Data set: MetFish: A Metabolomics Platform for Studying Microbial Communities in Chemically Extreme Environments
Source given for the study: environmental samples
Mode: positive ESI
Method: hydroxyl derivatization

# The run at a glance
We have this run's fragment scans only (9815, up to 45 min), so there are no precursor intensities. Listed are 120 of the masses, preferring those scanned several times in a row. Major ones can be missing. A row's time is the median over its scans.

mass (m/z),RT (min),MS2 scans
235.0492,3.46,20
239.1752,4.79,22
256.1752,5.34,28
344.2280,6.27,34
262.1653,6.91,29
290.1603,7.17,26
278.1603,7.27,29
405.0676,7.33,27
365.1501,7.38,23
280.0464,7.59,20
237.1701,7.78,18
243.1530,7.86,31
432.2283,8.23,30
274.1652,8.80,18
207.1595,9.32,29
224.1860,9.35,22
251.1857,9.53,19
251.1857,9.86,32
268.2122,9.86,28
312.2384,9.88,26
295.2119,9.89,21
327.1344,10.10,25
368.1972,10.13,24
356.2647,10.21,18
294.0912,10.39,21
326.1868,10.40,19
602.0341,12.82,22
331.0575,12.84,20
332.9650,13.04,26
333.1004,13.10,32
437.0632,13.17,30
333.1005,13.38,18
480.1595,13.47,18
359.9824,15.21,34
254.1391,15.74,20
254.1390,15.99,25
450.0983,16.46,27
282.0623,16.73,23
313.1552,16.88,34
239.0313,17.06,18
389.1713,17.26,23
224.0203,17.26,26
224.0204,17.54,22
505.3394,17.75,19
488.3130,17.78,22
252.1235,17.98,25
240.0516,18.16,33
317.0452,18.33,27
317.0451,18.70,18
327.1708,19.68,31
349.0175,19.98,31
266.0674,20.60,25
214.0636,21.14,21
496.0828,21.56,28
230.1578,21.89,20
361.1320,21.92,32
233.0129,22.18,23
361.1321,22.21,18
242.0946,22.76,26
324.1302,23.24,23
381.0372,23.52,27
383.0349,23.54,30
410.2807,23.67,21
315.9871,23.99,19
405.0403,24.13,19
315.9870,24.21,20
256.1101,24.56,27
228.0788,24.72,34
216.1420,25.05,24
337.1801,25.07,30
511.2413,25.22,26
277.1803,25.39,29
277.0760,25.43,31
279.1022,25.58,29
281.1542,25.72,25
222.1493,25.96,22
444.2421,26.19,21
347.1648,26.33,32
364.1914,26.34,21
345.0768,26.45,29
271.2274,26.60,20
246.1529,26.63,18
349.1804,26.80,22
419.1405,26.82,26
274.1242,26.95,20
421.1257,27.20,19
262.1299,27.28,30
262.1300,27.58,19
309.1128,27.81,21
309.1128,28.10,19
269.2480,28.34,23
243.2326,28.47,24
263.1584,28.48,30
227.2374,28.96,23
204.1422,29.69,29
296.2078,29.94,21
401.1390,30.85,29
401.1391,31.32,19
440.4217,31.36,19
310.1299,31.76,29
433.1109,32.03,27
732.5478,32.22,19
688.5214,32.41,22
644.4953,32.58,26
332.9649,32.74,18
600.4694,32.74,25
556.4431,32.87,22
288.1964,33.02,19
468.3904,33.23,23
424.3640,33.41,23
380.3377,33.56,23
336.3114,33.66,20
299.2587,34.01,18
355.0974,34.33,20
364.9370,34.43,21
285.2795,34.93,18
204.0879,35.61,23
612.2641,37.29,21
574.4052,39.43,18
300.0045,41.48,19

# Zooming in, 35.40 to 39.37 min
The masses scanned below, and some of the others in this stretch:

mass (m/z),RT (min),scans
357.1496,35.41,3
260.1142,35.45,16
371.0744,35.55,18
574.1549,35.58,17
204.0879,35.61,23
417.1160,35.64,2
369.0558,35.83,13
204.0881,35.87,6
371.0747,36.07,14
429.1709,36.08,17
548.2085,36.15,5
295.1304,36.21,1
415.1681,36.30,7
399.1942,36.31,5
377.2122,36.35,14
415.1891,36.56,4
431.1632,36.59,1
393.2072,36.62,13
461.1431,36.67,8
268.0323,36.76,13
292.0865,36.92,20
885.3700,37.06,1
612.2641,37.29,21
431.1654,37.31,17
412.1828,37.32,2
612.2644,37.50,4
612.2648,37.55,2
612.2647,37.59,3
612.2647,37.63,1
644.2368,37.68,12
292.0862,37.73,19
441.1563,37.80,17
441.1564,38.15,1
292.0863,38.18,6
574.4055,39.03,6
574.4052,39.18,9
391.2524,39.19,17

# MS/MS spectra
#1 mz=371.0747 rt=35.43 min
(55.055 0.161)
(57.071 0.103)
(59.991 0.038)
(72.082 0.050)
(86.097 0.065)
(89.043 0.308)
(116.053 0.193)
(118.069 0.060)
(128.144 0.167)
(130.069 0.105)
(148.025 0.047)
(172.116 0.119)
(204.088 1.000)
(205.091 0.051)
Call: Tentative formulas, best first: C15H19N2O5S2+ 0.16. By mass alone: 128.144 C8H18N+, 86.097 C5H12N+, 57.071 C4H9+, 55.055 C4H7+.

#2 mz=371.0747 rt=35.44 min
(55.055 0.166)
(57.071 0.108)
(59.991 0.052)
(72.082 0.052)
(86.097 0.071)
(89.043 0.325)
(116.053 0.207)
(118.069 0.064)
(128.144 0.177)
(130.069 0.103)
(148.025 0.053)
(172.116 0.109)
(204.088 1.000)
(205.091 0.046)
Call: Tentative formulas, best first: C15H19N2O5S2+ 0.21. By mass alone: 128.144 C8H18N+, 86.097 C5H12N+, 72.082 C4H10N+, 57.071 C4H9+, 55.055 C4H7+.

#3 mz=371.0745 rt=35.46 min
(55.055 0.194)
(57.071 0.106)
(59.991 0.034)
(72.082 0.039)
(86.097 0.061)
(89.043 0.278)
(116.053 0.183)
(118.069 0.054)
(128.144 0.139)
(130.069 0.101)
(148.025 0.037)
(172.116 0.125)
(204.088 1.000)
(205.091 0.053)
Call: Tentative formulas, best first: C15H19N2O5S2+ 0.30. By mass alone: 128.144 C8H18N+, 86.097 C5H12N+, 57.071 C4H9+, 55.055 C4H7+.

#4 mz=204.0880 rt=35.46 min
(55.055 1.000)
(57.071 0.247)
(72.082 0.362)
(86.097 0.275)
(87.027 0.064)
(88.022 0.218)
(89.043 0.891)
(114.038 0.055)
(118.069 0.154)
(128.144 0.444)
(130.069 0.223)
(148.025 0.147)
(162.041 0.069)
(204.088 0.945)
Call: The ion is C9H18NS2+. (p = 0.94).
Peak formulas, by exact mass:
m/z 204.088 C9H18NS2+ precursor
m/z 162.041 C6H12NS2+ loss of C3H6
m/z 148.025 C5H10NS2+ loss of C4H8
m/z 130.069 C6H12NS+ loss of C3H6S
m/z 128.144 C8H18N+ loss of CS2
m/z 118.069 C5H12NS+ loss of C4H6S
m/z 114.038 C5H8NS+ loss of C4H10S
m/z 89.043 C4H9S+ loss of C5H9NS
m/z 88.022 C3H6NS+ loss of C6H12S
m/z 87.027 C4H7S+ loss of C5H11NS
m/z 86.097 C5H12N+ loss of C4H6S2
m/z 72.082 C4H10N+ loss of C5H8S2
m/z 57.071 C4H9+ loss of C5H9NS2
m/z 55.055 C4H7+ loss of C5H11NS2

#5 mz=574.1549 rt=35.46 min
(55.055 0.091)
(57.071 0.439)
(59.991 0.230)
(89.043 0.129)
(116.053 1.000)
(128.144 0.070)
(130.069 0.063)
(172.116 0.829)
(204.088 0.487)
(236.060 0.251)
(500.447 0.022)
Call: Tentative formulas, best first: C31H28NO8S+ 0.40. By mass alone: 128.144 C8H18N+, 57.071 C4H9+, 55.055 C4H7+.

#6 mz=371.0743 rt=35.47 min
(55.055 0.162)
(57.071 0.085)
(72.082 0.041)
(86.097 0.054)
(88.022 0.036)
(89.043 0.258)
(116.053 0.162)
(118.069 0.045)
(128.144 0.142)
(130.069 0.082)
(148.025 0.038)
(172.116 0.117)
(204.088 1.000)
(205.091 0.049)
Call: Tentative formulas, best first: C15H19N2O5S2+ 0.46. By mass alone: 128.144 C8H18N+, 86.097 C5H12N+, 57.071 C4H9+, 55.055 C4H7+.

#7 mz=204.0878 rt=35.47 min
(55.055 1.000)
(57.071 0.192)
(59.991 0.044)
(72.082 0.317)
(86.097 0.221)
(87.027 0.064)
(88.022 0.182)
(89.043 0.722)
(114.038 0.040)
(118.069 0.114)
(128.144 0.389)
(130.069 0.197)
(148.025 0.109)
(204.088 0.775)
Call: The ion is C9H18NS2+. (p = 0.94).
Peak formulas, by exact mass:
m/z 204.088 C9H18NS2+ precursor
m/z 148.025 C5H10NS2+ loss of C4H8
m/z 130.069 C6H12NS+ loss of C3H6S
m/z 128.144 C8H18N+ loss of CS2
m/z 118.069 C5H12NS+ loss of C4H6S
m/z 114.038 C5H8NS+ loss of C4H10S
m/z 89.043 C4H9S+ loss of C5H9NS
m/z 88.022 C3H6NS+ loss of C6H12S
m/z 87.027 C4H7S+ loss of C5H11NS
m/z 86.097 C5H12N+ loss of C4H6S2
m/z 72.082 C4H10N+ loss of C5H8S2
m/z 59.991 CH2NS+ loss of C8H16S
m/z 57.071 C4H9+ loss of C5H9NS2
m/z 55.055 C4H7+ loss of C5H11NS2

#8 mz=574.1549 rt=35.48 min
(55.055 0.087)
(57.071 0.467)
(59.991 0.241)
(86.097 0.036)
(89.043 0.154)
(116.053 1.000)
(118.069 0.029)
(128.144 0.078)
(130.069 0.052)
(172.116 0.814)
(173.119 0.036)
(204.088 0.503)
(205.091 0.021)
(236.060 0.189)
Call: Tentative formulas, best first: C31H28NO8S+ 0.43; C19H32N3O15S+ 0.09. By mass alone: 128.144 C8H18N+, 57.071 C4H9+, 55.055 C4H7+.

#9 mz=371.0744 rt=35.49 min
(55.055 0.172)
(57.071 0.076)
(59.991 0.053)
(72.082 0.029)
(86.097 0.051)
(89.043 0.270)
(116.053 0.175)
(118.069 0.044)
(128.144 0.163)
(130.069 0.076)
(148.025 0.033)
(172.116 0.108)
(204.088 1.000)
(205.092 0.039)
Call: Tentative formulas, best first: C15H19N2O5S2+ 0.35. By mass alone: 128.144 C8H18N+, 86.097 C5H12N+, 57.071 C4H9+, 55.055 C4H7+.

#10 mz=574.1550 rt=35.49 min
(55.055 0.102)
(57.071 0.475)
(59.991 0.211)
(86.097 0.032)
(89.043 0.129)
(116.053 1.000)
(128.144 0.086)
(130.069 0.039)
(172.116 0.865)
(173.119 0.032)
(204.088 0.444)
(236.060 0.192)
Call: Tentative formulas, best first: C31H28NO8S+ 0.40. By mass alone: 128.144 C8H18N+, 57.071 C4H9+, 55.055 C4H7+.

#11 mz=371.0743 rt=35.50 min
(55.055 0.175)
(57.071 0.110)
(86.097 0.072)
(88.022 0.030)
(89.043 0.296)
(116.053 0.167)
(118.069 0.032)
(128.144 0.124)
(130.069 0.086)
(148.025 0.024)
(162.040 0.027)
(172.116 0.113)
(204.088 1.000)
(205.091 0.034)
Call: Tentative formulas, best first: C15H19N2O5S2+ 0.40. By mass alone: 128.144 C8H18N+, 86.097 C5H12N+, 57.071 C4H9+, 55.055 C4H7+.

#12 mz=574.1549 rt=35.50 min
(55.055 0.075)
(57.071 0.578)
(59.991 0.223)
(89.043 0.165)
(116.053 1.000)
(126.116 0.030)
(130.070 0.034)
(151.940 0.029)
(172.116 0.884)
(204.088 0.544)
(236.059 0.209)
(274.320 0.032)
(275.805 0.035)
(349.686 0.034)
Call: Tentative formulas, best first: C31H28NO8S+ 0.19; C19H32N3O15S+ 0.10. By mass alone: 57.071 C4H9+, 55.055 C4H7+.

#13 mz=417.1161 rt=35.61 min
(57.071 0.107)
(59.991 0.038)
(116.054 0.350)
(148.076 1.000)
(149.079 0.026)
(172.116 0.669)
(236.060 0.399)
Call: Tentative formulas, best first: C17H25N2O6S2+ 0.16. By mass alone: 57.071 C4H9+.

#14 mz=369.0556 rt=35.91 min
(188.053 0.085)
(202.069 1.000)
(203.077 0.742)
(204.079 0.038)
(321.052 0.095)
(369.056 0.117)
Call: Likely formula C19H16N2S3 ([M+H]+, ion C19H17N2S3+). (p = 0.77). Class: Benzothiazoles.
Peak formulas, by exact mass:
m/z 369.056 C19H17N2S3+ precursor
m/z 203.077 C12H13NS+•
m/z 202.069 C12H12NS+ loss of C7H5NS2
m/z 188.053 C11H10NS+ loss of C8H7NS2

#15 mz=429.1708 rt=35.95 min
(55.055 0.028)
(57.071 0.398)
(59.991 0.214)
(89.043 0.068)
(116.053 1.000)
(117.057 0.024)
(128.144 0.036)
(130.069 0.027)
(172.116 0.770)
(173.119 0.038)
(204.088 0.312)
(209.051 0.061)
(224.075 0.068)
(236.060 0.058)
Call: Tentative formulas, best first: C19H29N2O7S+ 0.16. By mass alone: 57.071 C4H9+.

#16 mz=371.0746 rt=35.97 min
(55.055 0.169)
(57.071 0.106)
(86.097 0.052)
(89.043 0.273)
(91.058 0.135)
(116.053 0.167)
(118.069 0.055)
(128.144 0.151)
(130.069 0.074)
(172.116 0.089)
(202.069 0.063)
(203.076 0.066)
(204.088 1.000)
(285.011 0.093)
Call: By mass alone: 128.144 C8H18N+, 86.097 C5H12N+, 57.071 C4H9+, 55.055 C4H7+.

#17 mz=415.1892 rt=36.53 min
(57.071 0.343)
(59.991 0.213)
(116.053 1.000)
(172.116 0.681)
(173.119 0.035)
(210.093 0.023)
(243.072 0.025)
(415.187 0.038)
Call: Likely formula C18H36N2OS3 ([M+Na]+, ion C18H36N2NaOS3+). Another ion of the same compound would help confirm this. (p = 0.83).
Peak formulas, by exact mass:
m/z 415.187 C18H36N2NaOS3+ precursor
m/z 172.116 C9H18NS+
m/z 116.053 C5H10NS+
m/z 59.991 CH2NS+
m/z 57.071 C4H9+

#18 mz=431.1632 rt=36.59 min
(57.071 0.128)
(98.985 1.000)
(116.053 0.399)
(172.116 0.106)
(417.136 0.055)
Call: Appears at about the same time as scan 17, and the two masses fit one molecule, C18H36N2OS3, as [M+Na]+ there and [M+K]+ here. That would make the ion C18H36KN2OS3+.

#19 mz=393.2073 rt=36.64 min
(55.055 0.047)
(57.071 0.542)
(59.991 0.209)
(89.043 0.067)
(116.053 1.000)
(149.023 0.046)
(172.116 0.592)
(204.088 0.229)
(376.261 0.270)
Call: Appears at about the same time as scan 17, and together they fit one molecule, C18H36N2OS3, as [M+Na]+ there and [M+H]+ here. That would make the ion C18H37N2OS3+.
Chance of each structure for C18H36N2OS3 [M+H]+:
CCCCN(CCCC)C(=O)SSC(=S)N(CCCC)CCCC (in silico) 16%
CCCCN(CCCC)C(=S)S(=O)C(=S)N(CCCC)CCCC (in silico) 3%
none of these 81%
Peak formulas, by exact mass:
m/z 204.088 C9H18NS2+ loss of C9H19NOS
m/z 172.116 C9H18NS+
m/z 116.053 C5H10NS+
m/z 89.043 C4H9S+
m/z 59.991 CH2NS+
m/z 57.071 C4H9+
m/z 55.055 C4H7+

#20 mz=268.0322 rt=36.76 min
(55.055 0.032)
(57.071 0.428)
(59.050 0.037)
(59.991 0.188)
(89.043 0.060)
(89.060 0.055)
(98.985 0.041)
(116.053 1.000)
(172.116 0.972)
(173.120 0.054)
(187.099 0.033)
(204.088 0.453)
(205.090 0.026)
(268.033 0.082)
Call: By mass alone: 89.060 C4H9O2+, 57.071 C4H9+.

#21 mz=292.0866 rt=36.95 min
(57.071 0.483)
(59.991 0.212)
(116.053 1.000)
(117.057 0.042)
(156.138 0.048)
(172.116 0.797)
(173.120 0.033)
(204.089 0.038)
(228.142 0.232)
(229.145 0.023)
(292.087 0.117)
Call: Tentative formulas, best first: C11H18NO6S+ 0.19. Precursor loses C6H8O6 to 116.053. By mass alone: 57.071 C4H9+.

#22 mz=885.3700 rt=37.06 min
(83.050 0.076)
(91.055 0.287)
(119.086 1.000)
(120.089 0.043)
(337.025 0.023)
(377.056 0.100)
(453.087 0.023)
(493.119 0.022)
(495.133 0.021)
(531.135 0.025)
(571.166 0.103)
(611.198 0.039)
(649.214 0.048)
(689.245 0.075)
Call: Tentatively CC(C)(c1ccccc1)c1ccc(OP2(=O)OCC3(CO2)COP(=O)(Oc2ccc(C(C)(C)c4ccccc4)cc2C(C)(C)c2ccccc2)OC3)c(C(C)(C)c2ccccc2)c1 or a related isomer (C53H58O8P2, [M+H]+). (p = 0.50).
Chance of each structure for C53H58O8P2 [M+H]+:
CC(C)(c1ccccc1)c1ccc(OP2(=O)OCC3(CO2)COP(=O)(Oc2ccc(C(C)(C)c4ccccc4)cc2C(C)(C)c2ccccc2)OC3)c(C(C)(C)c2ccccc2)c1 35%
none of these 65%
Peak formulas, by exact mass:
m/z 689.245 C38H43O8P2+ loss of C15H16
m/z 649.214 C35H39O8P2+
m/z 571.166 C29H33O8P2+
m/z 377.056 C14H19O8P2+
m/z 119.086 C9H11+
m/z 91.055 C7H7+
m/z 83.050 C5H7O+

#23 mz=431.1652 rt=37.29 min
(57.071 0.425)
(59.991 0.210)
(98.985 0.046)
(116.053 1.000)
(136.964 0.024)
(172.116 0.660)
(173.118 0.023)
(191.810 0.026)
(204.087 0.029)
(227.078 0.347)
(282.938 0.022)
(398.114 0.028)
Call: Tentative formulas, best first: C22H27N2O5S+ 0.35. By mass alone: 57.071 C4H9+.

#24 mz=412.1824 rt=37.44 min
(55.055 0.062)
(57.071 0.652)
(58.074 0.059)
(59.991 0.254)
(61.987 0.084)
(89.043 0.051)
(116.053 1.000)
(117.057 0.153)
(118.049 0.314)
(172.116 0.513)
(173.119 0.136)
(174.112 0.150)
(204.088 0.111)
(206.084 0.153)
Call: By mass alone: 57.071 C4H9+, 55.055 C4H7+.

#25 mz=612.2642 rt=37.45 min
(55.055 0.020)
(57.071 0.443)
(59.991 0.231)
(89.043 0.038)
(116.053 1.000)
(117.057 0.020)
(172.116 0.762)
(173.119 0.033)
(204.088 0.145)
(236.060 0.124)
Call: Tentative formulas, best first: C33H42NO8S+ 0.55. The first would be C33H41NO8S as [M+H]+. Assuming C33H42NO8S+: assigned ions: 236.060 C8H14NO5S+, 204.088 C8H14NO5+, 172.116 C9H18NS+, 116.053 C5H10NS+, 59.991 CH2NS+, 57.071 C4H9+.

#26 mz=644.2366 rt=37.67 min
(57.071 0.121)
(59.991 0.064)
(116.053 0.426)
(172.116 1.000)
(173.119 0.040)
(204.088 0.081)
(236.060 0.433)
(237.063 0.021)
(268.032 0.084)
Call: Tentative formulas, best first: C33H42NO8S2+ 0.13. By mass alone: 57.071 C4H9+.

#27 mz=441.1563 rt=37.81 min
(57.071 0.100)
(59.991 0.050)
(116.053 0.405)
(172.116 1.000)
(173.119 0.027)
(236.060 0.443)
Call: By mass alone: 57.071 C4H9+.

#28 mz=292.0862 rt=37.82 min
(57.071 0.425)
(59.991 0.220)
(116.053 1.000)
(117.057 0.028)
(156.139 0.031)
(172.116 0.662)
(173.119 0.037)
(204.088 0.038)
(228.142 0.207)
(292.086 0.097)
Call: Tentative formulas, best first: C11H18NO6S+ 0.32. Precursor loses C6H8O6 to 116.053. By mass alone: 57.071 C4H9+.

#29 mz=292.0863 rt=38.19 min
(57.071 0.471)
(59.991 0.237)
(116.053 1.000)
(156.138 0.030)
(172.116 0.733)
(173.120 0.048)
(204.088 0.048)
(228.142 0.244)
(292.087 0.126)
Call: Tentative formulas, best first: C11H18NO6S+ 0.33. Precursor loses C6H8O6 to 116.053. By mass alone: 57.071 C4H9+.

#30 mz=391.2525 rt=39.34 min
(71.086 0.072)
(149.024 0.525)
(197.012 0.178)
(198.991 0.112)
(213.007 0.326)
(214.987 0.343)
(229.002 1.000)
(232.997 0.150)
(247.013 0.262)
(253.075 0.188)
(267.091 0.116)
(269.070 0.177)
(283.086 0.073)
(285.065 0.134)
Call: By mass alone: 71.086 C5H11+.

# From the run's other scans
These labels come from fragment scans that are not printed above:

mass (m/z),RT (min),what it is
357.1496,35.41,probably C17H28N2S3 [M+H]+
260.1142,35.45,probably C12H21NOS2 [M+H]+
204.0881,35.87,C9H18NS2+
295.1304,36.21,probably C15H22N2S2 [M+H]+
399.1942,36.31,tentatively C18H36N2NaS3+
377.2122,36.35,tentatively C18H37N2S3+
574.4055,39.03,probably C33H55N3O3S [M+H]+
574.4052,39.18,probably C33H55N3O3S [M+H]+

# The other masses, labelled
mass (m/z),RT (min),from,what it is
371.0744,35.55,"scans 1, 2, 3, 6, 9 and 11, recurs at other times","unknown (perhaps background, or a peak's tail)"
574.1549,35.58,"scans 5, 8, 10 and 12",unknown
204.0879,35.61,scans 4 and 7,C9H18NS2+
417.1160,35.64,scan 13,unknown
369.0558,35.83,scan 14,probably C19H16N2S3 [M+H]+
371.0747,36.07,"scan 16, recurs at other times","unknown (perhaps background, or a peak's tail)"
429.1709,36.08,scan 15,unknown
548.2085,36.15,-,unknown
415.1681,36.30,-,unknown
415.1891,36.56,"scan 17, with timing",probably [M+Na]+ of the molecule that gives 393.2072 (C18H36N2OS3)
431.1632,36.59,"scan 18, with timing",probably [M+K]+ of the molecule that gives 393.2072 (C18H36N2OS3)
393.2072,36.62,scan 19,probably C18H36N2OS3 [M+H]+
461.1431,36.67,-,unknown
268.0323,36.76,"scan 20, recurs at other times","unknown (perhaps background, or a peak's tail)"
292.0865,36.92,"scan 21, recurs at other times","unknown (perhaps background, or a peak's tail)"
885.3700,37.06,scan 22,"tentatively CC(C)(c1ccccc1)c1ccc(OP2(=O)OCC3(CO2)COP(=O)(Oc2ccc(C(C)(C)c4ccccc4)cc2C(C)(C)c2ccccc2)OC3)c(C(C)(C)c2ccccc2)c1 or an isomer, C53H58O8P2 [M+H]+, usually a lab contaminant"
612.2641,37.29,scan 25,unknown
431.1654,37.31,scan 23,unknown
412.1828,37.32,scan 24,unknown
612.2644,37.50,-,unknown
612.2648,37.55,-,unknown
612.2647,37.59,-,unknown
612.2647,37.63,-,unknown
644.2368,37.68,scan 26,unknown
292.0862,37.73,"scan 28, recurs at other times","unknown (perhaps background, or a peak's tail)"
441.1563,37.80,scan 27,unknown
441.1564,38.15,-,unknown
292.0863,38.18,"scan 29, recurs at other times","unknown (perhaps background, or a peak's tail)"
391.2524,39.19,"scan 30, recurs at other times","unknown (perhaps background, or a peak's tail)"

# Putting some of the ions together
- At 36.62 min, 3 masses probably come from one molecule, C18H36N2OS3: 393.2072 [M+H]+, 415.1891 [M+Na]+ and 431.1632 [M+K]+.